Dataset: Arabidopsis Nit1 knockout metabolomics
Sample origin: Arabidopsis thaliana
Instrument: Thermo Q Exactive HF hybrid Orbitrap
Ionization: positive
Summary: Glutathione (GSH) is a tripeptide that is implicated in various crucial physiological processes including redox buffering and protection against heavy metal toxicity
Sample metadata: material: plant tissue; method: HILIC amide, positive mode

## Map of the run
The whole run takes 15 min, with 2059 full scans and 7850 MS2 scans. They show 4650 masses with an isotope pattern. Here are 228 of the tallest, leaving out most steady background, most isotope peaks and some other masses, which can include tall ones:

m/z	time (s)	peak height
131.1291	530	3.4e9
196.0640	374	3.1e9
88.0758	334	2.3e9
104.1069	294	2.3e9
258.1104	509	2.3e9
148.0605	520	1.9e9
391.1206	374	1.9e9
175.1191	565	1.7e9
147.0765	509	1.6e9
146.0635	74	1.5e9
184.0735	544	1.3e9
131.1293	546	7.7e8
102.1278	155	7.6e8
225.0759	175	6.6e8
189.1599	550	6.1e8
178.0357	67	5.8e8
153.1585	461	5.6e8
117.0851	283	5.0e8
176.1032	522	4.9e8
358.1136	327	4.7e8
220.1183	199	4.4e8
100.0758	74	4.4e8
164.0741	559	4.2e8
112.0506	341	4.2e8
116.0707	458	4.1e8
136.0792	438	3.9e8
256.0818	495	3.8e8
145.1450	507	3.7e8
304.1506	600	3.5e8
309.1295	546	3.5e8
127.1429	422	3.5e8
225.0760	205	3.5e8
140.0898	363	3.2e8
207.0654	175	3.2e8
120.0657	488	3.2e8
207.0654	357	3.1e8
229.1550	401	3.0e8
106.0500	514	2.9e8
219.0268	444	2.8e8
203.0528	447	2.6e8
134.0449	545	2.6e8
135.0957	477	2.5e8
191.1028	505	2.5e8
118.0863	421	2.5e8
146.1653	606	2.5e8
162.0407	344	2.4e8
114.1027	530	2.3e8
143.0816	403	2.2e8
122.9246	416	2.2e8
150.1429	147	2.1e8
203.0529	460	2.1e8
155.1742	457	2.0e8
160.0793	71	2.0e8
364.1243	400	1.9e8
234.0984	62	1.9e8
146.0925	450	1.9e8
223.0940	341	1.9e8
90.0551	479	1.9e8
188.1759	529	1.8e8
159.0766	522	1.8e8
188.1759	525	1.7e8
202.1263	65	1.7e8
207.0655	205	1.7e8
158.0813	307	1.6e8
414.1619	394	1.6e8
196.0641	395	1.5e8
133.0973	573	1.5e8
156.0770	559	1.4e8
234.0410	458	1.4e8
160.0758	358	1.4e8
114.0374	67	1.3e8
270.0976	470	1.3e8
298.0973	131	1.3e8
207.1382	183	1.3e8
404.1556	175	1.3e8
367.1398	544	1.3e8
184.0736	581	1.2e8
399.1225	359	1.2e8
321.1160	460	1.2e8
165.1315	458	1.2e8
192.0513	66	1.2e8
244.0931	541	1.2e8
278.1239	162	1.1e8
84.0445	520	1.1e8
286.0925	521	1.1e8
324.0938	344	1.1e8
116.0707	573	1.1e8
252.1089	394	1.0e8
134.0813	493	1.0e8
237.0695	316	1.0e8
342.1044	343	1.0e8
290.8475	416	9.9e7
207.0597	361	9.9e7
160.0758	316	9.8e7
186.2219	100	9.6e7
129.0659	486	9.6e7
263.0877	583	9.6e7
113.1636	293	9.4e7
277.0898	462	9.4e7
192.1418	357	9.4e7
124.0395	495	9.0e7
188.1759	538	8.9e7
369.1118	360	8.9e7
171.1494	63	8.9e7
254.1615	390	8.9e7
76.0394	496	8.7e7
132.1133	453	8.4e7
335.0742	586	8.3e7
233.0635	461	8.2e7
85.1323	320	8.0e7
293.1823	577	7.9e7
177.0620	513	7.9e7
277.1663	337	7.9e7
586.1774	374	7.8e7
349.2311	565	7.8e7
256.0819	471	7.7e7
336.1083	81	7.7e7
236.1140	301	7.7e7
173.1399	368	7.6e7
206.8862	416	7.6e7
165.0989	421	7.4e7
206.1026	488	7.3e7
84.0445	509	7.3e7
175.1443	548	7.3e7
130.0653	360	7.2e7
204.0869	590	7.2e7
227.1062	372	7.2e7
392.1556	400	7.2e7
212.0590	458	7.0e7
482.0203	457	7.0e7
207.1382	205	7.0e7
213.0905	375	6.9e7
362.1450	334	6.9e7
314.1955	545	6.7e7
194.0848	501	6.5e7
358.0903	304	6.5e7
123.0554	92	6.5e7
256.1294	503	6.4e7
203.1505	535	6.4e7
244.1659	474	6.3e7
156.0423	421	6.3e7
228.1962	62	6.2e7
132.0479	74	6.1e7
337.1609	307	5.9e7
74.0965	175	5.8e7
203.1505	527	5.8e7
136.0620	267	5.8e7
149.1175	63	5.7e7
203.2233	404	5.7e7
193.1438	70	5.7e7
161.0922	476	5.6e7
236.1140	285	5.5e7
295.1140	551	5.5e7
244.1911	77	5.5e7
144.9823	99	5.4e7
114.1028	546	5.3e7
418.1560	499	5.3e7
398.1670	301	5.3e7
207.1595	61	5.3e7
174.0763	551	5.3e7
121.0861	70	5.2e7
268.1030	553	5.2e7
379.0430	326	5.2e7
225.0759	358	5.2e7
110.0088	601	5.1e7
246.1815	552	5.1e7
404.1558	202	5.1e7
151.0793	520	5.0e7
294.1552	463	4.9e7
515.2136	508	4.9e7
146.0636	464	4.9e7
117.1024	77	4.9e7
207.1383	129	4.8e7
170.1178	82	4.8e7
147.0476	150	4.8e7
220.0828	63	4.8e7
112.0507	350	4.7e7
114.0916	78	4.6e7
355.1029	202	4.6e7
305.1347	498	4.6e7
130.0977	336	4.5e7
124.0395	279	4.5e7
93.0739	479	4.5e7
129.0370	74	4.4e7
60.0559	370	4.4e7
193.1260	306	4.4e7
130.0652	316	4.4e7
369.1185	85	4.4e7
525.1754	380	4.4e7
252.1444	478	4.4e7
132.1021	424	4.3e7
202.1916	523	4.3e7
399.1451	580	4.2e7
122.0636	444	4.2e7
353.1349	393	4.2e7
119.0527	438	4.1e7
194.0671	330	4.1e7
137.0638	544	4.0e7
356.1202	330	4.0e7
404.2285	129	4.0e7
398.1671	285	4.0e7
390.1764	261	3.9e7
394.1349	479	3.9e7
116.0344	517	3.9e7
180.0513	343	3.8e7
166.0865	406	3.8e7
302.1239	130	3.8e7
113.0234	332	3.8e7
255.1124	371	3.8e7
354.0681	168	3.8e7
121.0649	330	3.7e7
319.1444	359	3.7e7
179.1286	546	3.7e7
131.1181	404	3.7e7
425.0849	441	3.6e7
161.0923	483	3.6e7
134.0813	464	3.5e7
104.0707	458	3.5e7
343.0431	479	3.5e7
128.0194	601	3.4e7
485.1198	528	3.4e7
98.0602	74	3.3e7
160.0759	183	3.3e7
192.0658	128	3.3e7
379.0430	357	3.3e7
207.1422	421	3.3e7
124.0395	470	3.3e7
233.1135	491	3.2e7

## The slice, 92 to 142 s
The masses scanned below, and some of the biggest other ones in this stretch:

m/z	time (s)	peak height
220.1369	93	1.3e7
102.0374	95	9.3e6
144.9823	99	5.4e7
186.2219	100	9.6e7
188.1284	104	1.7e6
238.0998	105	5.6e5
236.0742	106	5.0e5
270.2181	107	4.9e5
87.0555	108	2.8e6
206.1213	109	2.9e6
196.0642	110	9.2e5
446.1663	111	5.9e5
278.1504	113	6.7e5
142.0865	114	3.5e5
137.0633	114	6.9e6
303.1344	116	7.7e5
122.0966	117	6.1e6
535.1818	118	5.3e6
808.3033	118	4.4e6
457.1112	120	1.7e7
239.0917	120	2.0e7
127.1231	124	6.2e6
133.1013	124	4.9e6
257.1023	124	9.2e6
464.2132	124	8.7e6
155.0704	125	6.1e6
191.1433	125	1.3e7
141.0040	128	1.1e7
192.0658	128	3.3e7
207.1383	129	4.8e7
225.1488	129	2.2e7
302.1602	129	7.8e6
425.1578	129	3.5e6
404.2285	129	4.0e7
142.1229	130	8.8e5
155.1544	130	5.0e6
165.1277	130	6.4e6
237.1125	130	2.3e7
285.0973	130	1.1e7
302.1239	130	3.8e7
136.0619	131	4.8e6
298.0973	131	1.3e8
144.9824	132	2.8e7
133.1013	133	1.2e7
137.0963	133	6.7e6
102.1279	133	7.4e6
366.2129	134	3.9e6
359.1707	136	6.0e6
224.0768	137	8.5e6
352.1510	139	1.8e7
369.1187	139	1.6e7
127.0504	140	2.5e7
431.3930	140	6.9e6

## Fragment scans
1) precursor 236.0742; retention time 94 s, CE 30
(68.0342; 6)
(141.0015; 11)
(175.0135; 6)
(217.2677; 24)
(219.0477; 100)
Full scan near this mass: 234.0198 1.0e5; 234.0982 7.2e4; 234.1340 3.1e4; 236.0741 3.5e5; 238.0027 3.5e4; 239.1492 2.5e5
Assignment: Composition C12H14NO2S+; not identified further. A better scan would help confirm this.
Fragment ions: m/z 141.0015 C6H5O2S+ (loss of C6H9N); m/z 219.0477 C12H11O2S+ (loss of NH3)

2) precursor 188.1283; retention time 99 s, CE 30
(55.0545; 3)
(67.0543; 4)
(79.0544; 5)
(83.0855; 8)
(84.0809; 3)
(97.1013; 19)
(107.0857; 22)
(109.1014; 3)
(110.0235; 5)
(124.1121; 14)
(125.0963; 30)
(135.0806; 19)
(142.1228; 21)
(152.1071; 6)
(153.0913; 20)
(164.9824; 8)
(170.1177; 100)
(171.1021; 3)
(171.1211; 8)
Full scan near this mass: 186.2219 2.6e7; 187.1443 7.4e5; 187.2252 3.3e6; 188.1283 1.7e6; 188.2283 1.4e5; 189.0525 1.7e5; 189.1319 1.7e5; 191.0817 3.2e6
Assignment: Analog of Azelaic acid (O=C(O)CCCCCCCC(=O)O); mass difference -0.9840, +HN -O. Formula C9H17NO3, [M+H]+. The scaffold is a hypothesis.
Fragment ions: m/z 55.0545 C4H7+; m/z 67.0543 C5H7+; m/z 79.0544 C6H7+; m/z 83.0855 C6H11+; m/z 84.0809 C5H10N+; m/z 97.1013 C7H13+ (loss of C2H5NO3); m/z 107.0857 C8H11+; m/z 109.1014 C8H13+ (loss of CH5NO3); m/z 124.1121 C8H14N+ (loss of CH2O2 + H2O); m/z 125.0963 C8H13O+ (loss of CH5NO2); m/z 135.0806 C9H11O+ (loss of 2 H2O + NH3); m/z 142.1228 C8H16NO+ (loss of CH2O2); m/z 152.1071 C9H14NO+ (loss of 2 H2O); m/z 153.0913 C9H13O2+ (loss of H2O + NH3); m/z 170.1177 C9H16NO2+ (loss of H2O); m/z 171.1021 C9H15O3+ (loss of NH3)

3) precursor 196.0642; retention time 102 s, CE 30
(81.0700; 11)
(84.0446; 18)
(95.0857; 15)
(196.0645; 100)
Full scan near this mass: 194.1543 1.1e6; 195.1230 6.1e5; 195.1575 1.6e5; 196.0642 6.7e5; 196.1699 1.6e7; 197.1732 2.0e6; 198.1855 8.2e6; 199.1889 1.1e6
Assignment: [M+H]+ of C6H13NO4S, probably MES, O=S(=O)(O)CCN1CCOCC1. A better scan would help confirm this. The spectrum may be mixed.
Fragment ions: m/z 81.0700 C6H9+; m/z 84.0446 C4H6NO+; m/z 196.0645 C6H14NO4S+ (precursor)
Chance of each structure for C6H13NO4S [M+H]+: MES, O=S(=O)(O)CCN1CCOCC1, p=0.88; not listed, p=0.12

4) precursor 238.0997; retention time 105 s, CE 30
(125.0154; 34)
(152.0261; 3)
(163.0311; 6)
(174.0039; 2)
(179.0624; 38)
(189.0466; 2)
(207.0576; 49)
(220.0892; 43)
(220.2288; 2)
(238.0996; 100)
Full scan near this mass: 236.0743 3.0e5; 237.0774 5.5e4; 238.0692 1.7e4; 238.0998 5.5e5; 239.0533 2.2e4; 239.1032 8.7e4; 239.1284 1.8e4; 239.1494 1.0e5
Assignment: Neutral formula C13H16ClNO ([M+H]+); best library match Ketamine, SMILES CNC1(c2ccccc2Cl)CCCCC1=O.
Fragment ions: m/z 125.0154 C7H6Cl+ chlorobenzyl; m/z 152.0261 C8H7ClN+ (loss of C5H10O); m/z 163.0311 C10H8Cl+ (loss of C3H9NO); m/z 179.0624 C11H12Cl+ (loss of C2H5NO); m/z 189.0466 C12H10Cl+; m/z 207.0576 C12H12ClO+ (loss of CH5N); m/z 220.0892 C13H15ClN+ (loss of H2O); m/z 238.0996 C13H17ClNO+ (precursor)

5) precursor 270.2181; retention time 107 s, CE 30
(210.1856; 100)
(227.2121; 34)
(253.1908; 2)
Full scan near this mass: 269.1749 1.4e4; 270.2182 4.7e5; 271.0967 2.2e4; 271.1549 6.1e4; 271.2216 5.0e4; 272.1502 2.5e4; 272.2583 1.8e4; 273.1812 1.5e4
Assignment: C14H28N3O2+; most likely C14H27N3O2 as [M+H]+. No structure assigned.
Fragment ions: m/z 210.1856 C13H24NO+ (loss of CH4N2O); m/z 227.2121 C13H27N2O+ (loss of HNCO)

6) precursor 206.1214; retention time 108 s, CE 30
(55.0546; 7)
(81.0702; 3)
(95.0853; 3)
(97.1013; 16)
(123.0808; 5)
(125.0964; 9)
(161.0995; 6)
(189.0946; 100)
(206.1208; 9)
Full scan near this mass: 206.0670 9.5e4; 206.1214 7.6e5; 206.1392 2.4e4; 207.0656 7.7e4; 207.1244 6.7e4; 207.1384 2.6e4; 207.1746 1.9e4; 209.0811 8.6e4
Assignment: Composition C9H20NO2S+; not identified further.
Fragment ions: m/z 55.0546 C4H7+; m/z 97.1013 C7H13+; m/z 123.0808 C8H11O+; m/z 125.0964 C8H13O+; m/z 161.0995 C8H17OS+ (loss of CH3NO); m/z 189.0946 C9H17O2S+ (loss of NH3); m/z 206.1208 C9H20NO2S+ (precursor)

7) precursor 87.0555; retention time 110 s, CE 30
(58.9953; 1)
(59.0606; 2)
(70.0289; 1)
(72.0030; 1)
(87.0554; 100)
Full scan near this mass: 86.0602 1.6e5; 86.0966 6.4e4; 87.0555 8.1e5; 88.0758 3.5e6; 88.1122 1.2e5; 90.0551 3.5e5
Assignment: C3H7N2O+; most likely C3H6N2O as [M+H]+. No structure assigned.
Fragment ions: m/z 59.0606 C2H7N2+ (loss of CO); m/z 70.0289 C3H4NO+ (loss of NH3); m/z 87.0554 C3H7N2O+ (precursor)
Chance of each structure for C3H6N2O [M+H]+: 2-Imidazolidinone, O=C1NCCN1, p=0.29; imidazolidin-4-one, O=C1CNCN1, p=0.04; 2-oxopropanimidamide, CC(=O)C(=N)N, p=0.04; not listed, p=0.63

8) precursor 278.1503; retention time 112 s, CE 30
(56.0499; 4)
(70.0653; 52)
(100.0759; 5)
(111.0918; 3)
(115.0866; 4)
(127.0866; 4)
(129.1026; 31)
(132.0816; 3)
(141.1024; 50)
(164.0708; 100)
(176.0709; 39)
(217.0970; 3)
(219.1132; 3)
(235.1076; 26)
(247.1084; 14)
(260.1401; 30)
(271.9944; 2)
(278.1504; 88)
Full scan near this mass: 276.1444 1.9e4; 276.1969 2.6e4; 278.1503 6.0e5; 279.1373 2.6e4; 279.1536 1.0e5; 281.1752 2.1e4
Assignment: C14H20N3O3+; most likely C14H19N3O3 as [M+H]+. No structure assigned.
Fragment ions: m/z 70.0653 C4H8N+; m/z 100.0759 C5H10NO+; m/z 115.0866 C5H11N2O+; m/z 127.0866 C6H11N2O+; m/z 129.1026 C6H13N2O+; m/z 141.1024 C7H13N2O+; m/z 164.0708 C9H10NO2+; m/z 176.0709 C10H10NO2+; m/z 235.1076 C12H15N2O3+ (loss of C2H5N); m/z 247.1084 C13H15N2O3+ (loss of CH5N); m/z 260.1401 C14H18N3O2+ (loss of H2O); m/z 278.1504 C14H20N3O3+ (precursor)

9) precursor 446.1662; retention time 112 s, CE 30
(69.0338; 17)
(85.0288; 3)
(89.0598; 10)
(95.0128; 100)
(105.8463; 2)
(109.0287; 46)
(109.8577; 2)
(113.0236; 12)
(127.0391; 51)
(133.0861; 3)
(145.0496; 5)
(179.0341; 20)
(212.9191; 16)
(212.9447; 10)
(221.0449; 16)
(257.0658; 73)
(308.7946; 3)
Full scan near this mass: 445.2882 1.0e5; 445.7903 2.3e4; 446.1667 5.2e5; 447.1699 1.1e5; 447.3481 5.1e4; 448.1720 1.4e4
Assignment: C19H28NO11+; most likely C19H24O11 as [M+NH4]+. No structure assigned.
Fragment ions: m/z 69.0338 C4H5O+; m/z 89.0598 C4H9O2+; m/z 95.0128 C5H3O2+; m/z 109.0287 C6H5O2+; m/z 113.0236 C5H5O3+; m/z 127.0391 C6H7O3+; m/z 145.0496 C6H9O4+; m/z 179.0341 C9H7O4+; m/z 221.0449 C11H9O5+; m/z 257.0658 C11H13O7+

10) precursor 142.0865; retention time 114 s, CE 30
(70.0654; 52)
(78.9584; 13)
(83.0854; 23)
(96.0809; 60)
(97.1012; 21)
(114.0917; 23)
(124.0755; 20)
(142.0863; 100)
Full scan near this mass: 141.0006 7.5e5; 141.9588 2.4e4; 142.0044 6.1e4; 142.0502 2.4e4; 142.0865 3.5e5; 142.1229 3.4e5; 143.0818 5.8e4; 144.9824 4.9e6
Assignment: Composition C7H12NO2+; not identified further.
Fragment ions: m/z 70.0654 C4H8N+ (loss of C3H4O2); m/z 83.0854 C6H11+ (loss of CHNO2); m/z 96.0809 C6H10N+ (loss of CH2O2); m/z 114.0917 C6H12NO+ (loss of CO); m/z 124.0755 C7H10NO+ (loss of H2O); m/z 142.0863 C7H12NO2+ (precursor)

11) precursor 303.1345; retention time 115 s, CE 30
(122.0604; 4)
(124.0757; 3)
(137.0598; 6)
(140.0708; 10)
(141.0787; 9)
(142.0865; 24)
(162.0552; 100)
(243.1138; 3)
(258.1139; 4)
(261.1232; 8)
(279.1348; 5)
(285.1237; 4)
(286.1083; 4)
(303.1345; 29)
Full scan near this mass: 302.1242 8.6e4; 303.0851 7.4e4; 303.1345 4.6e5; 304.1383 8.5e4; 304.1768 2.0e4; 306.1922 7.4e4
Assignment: C16H19N2O4+; most likely C16H18N2O4 as [M+H]+. No structure assigned.
Fragment ions: m/z 137.0598 C8H9O2+; m/z 140.0708 C7H10NO2+; m/z 142.0865 C7H12NO2+; m/z 162.0552 C9H8NO2+; m/z 261.1232 C14H17N2O3+ (loss of C2H2O); m/z 286.1083 C16H16NO4+ (loss of NH3); m/z 303.1345 C16H19N2O4+ (precursor)

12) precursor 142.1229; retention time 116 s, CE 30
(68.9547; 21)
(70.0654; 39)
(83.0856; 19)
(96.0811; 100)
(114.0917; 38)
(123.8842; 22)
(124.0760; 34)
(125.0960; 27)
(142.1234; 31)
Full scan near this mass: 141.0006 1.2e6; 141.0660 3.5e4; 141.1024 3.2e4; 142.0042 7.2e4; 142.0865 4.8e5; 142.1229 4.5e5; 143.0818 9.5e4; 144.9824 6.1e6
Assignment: Composition C8H16NO+; not identified further.
Fragment ions: m/z 70.0654 C4H8N+ (loss of C4H8O); m/z 83.0856 C6H11+ (loss of C2H5NO); m/z 96.0811 C6H10N+ (loss of C2H6O); m/z 114.0917 C6H12NO+ (loss of C2H4); m/z 125.0960 C8H13O+ (loss of NH3); m/z 142.1234 C8H16NO+ (precursor)

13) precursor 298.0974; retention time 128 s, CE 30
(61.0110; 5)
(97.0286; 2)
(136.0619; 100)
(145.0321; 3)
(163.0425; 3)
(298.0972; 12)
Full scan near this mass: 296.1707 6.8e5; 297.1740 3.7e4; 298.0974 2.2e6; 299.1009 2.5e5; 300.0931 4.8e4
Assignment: C11H15N5O3S, seen as [M+H]+. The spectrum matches 5'-methylthioadenosine, C1(O)C(O)C(CSC)OC1n1cnc2c(N)ncnc21 (MSI level 2). Regioisomers cannot be ruled out by MS2.
Fragment ions: m/z 61.0110 C2H5S+; m/z 97.0286 C5H5O2+; m/z 136.0619 C5H6N5+ protonated adenine; m/z 145.0321 C6H9O2S+; m/z 163.0425 C6H11O3S+ (*C1OC(CSC)C(O)C1O); m/z 298.0972 C11H16N5O3S+ (precursor)

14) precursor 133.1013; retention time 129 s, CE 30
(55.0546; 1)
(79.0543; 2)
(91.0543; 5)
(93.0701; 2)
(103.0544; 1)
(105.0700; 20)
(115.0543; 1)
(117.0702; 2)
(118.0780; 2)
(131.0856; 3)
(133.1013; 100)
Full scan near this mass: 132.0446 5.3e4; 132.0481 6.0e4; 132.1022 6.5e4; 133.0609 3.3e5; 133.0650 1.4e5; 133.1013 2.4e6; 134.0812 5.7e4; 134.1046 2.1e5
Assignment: Composition C10H13+; not identified further.
Fragment ions: m/z 55.0546 C4H7+ (loss of C6H6); m/z 79.0543 C6H7+ (loss of C4H6); m/z 91.0543 C7H7+ (loss of C3H6); m/z 93.0701 C7H9+ (loss of C3H4); m/z 103.0544 C8H7+ (loss of C2H6); m/z 105.0700 C8H9+ (loss of C2H4); m/z 117.0702 C9H9+ (loss of CH4); m/z 118.0780 C9H10+•; m/z 133.1013 C10H13+ (precursor)

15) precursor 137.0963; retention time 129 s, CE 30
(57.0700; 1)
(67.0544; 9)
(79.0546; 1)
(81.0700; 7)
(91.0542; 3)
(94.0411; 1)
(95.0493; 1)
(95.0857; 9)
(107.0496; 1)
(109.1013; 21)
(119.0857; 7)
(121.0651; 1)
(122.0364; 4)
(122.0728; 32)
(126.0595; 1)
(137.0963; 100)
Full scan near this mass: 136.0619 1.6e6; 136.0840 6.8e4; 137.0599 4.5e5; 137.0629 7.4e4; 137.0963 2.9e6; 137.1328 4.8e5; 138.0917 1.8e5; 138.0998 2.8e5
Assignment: Composition C9H13O+; not identified further.
Fragment ions: m/z 67.0544 C5H7+ (loss of C4H6O); m/z 81.0700 C6H9+ (loss of C3H4O); m/z 91.0542 C7H7+ (loss of C2H6O); m/z 95.0857 C7H11+ (loss of C2H2O); m/z 109.1013 C8H13+ (loss of CO); m/z 119.0857 C9H11+ (loss of H2O); m/z 121.0651 C8H9O+ (loss of CH4); m/z 122.0728 C8H10O+•; m/z 137.0963 C9H13O+ (precursor)

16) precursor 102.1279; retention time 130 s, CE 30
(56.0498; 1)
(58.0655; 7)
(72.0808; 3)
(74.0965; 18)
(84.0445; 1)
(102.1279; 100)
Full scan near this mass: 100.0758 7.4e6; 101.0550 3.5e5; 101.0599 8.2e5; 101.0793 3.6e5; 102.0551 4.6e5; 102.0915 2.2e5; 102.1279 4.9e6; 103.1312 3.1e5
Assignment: C6H16N+; most likely C6H15N as [M+H]+. No structure assigned.
Fragment ions: m/z 58.0655 C3H8N+ (loss of C3H8); m/z 72.0808 C4H10N+ (loss of C2H6); m/z 74.0965 C4H12N+ (loss of C2H4); m/z 102.1279 C6H16N+ (precursor)
Chance of each structure for C6H15N [M+H]+: Triethylamine, CCN(CC)CC, p=0.45; not listed, p=0.55

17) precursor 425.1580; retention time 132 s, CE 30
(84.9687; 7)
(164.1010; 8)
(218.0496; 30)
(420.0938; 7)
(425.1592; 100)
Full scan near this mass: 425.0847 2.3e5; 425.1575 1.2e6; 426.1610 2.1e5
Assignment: C19H30KO8+; most likely C19H30O8 as [M+K]+. No structure assigned. Another ion of the same compound would help confirm this.
Fragment ions: m/z 84.9687 CH2KO2+; m/z 218.0496 C14H11K+•; m/z 425.1592 C19H30KO8+ (precursor)

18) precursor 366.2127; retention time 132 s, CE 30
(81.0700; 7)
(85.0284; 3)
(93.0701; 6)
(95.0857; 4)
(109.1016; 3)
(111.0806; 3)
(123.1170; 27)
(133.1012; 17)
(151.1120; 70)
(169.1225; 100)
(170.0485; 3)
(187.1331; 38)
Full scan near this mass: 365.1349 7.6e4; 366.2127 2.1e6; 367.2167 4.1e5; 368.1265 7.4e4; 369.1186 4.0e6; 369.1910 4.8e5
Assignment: C16H32NO8+; most likely C16H28O8 as [M+NH4]+. No structure assigned.
Fragment ions: m/z 81.0700 C6H9+; m/z 93.0701 C7H9+; m/z 95.0857 C7H11+; m/z 123.1170 C9H15+; m/z 133.1012 C10H13+; m/z 151.1120 C10H15O+; m/z 169.1225 C10H17O2+; m/z 187.1331 C10H19O3+

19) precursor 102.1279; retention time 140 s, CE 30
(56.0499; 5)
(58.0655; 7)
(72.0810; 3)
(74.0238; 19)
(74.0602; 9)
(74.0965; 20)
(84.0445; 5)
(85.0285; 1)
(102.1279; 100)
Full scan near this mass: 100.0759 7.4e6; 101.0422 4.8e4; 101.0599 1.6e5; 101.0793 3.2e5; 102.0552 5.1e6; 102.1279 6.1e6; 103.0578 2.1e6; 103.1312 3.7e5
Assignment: C6H16N+; most likely C6H15N as [M+H]+. No structure assigned.

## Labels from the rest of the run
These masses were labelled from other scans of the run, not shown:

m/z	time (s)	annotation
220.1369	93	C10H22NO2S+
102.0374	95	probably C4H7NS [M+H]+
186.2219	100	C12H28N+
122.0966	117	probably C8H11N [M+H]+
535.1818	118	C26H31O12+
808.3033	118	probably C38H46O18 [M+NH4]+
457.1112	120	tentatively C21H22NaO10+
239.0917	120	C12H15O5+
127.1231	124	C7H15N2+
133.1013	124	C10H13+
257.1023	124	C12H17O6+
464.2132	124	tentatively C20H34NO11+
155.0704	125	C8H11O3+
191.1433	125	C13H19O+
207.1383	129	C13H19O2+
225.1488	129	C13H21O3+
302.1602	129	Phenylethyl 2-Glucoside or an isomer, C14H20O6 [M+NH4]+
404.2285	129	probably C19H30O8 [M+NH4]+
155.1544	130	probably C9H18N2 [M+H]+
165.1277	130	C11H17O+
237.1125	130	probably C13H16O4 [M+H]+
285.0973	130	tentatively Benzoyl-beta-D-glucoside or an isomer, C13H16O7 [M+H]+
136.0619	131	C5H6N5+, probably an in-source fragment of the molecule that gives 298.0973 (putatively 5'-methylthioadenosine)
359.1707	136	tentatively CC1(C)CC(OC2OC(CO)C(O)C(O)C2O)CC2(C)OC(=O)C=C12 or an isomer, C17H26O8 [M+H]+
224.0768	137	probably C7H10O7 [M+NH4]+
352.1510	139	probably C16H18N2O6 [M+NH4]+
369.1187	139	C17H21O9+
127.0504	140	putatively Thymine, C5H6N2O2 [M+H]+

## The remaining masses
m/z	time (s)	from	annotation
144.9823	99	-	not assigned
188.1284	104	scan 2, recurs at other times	probably C9H17NO3 [M+H]+ (perhaps background, or a peak's tail)
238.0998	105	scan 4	putatively Ketamine, C13H16ClNO [M+H]+
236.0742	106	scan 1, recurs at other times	probably C12H14NO2S+ (perhaps background, or a peak's tail)
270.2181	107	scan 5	probably C14H27N3O2 [M+H]+
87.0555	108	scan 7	probably C3H6N2O [M+H]+
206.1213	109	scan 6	C9H20NO2S+
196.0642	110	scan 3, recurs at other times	likely MES, C6H13NO4S [M+H]+ (the spectrum may be mixed), usually a lab contaminant (perhaps background, or a peak's tail)
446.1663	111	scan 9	probably C19H24O11 [M+NH4]+
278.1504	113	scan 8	probably C14H19N3O3 [M+H]+
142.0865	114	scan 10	C7H12NO2+
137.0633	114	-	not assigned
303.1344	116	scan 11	probably C16H18N2O4 [M+H]+
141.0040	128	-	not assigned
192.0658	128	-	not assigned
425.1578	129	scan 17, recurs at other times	probably C19H30O8 [M+K]+ (perhaps background, or a peak's tail)
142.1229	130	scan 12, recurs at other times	C8H16NO+ (perhaps background, or a peak's tail)
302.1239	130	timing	probably [M+NH4]+ of the molecule that gives 285.0973 (tentatively Benzoyl-beta-D-glucoside or an isomer)
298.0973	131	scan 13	putatively 5'-methylthioadenosine, C11H15N5O3S [M+H]+
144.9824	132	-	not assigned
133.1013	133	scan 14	C10H13+
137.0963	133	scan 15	C9H13O+
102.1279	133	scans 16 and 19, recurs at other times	probably C6H15N [M+H]+ (perhaps background, or a peak's tail)
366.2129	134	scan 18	probably C16H28O8 [M+NH4]+
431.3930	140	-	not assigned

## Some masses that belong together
- At 130 s, 2 masses probably come from one molecule, tentatively Benzoyl-beta-D-glucoside or an isomer (C13H16O7): 285.0973 [M+H]+ and 302.1239 [M+NH4]+.
- At 131 s, 2 masses probably come from one molecule, putatively 5'-methylthioadenosine (C11H15N5O3S): 298.0973 [M+H]+ and 136.0619 fragment.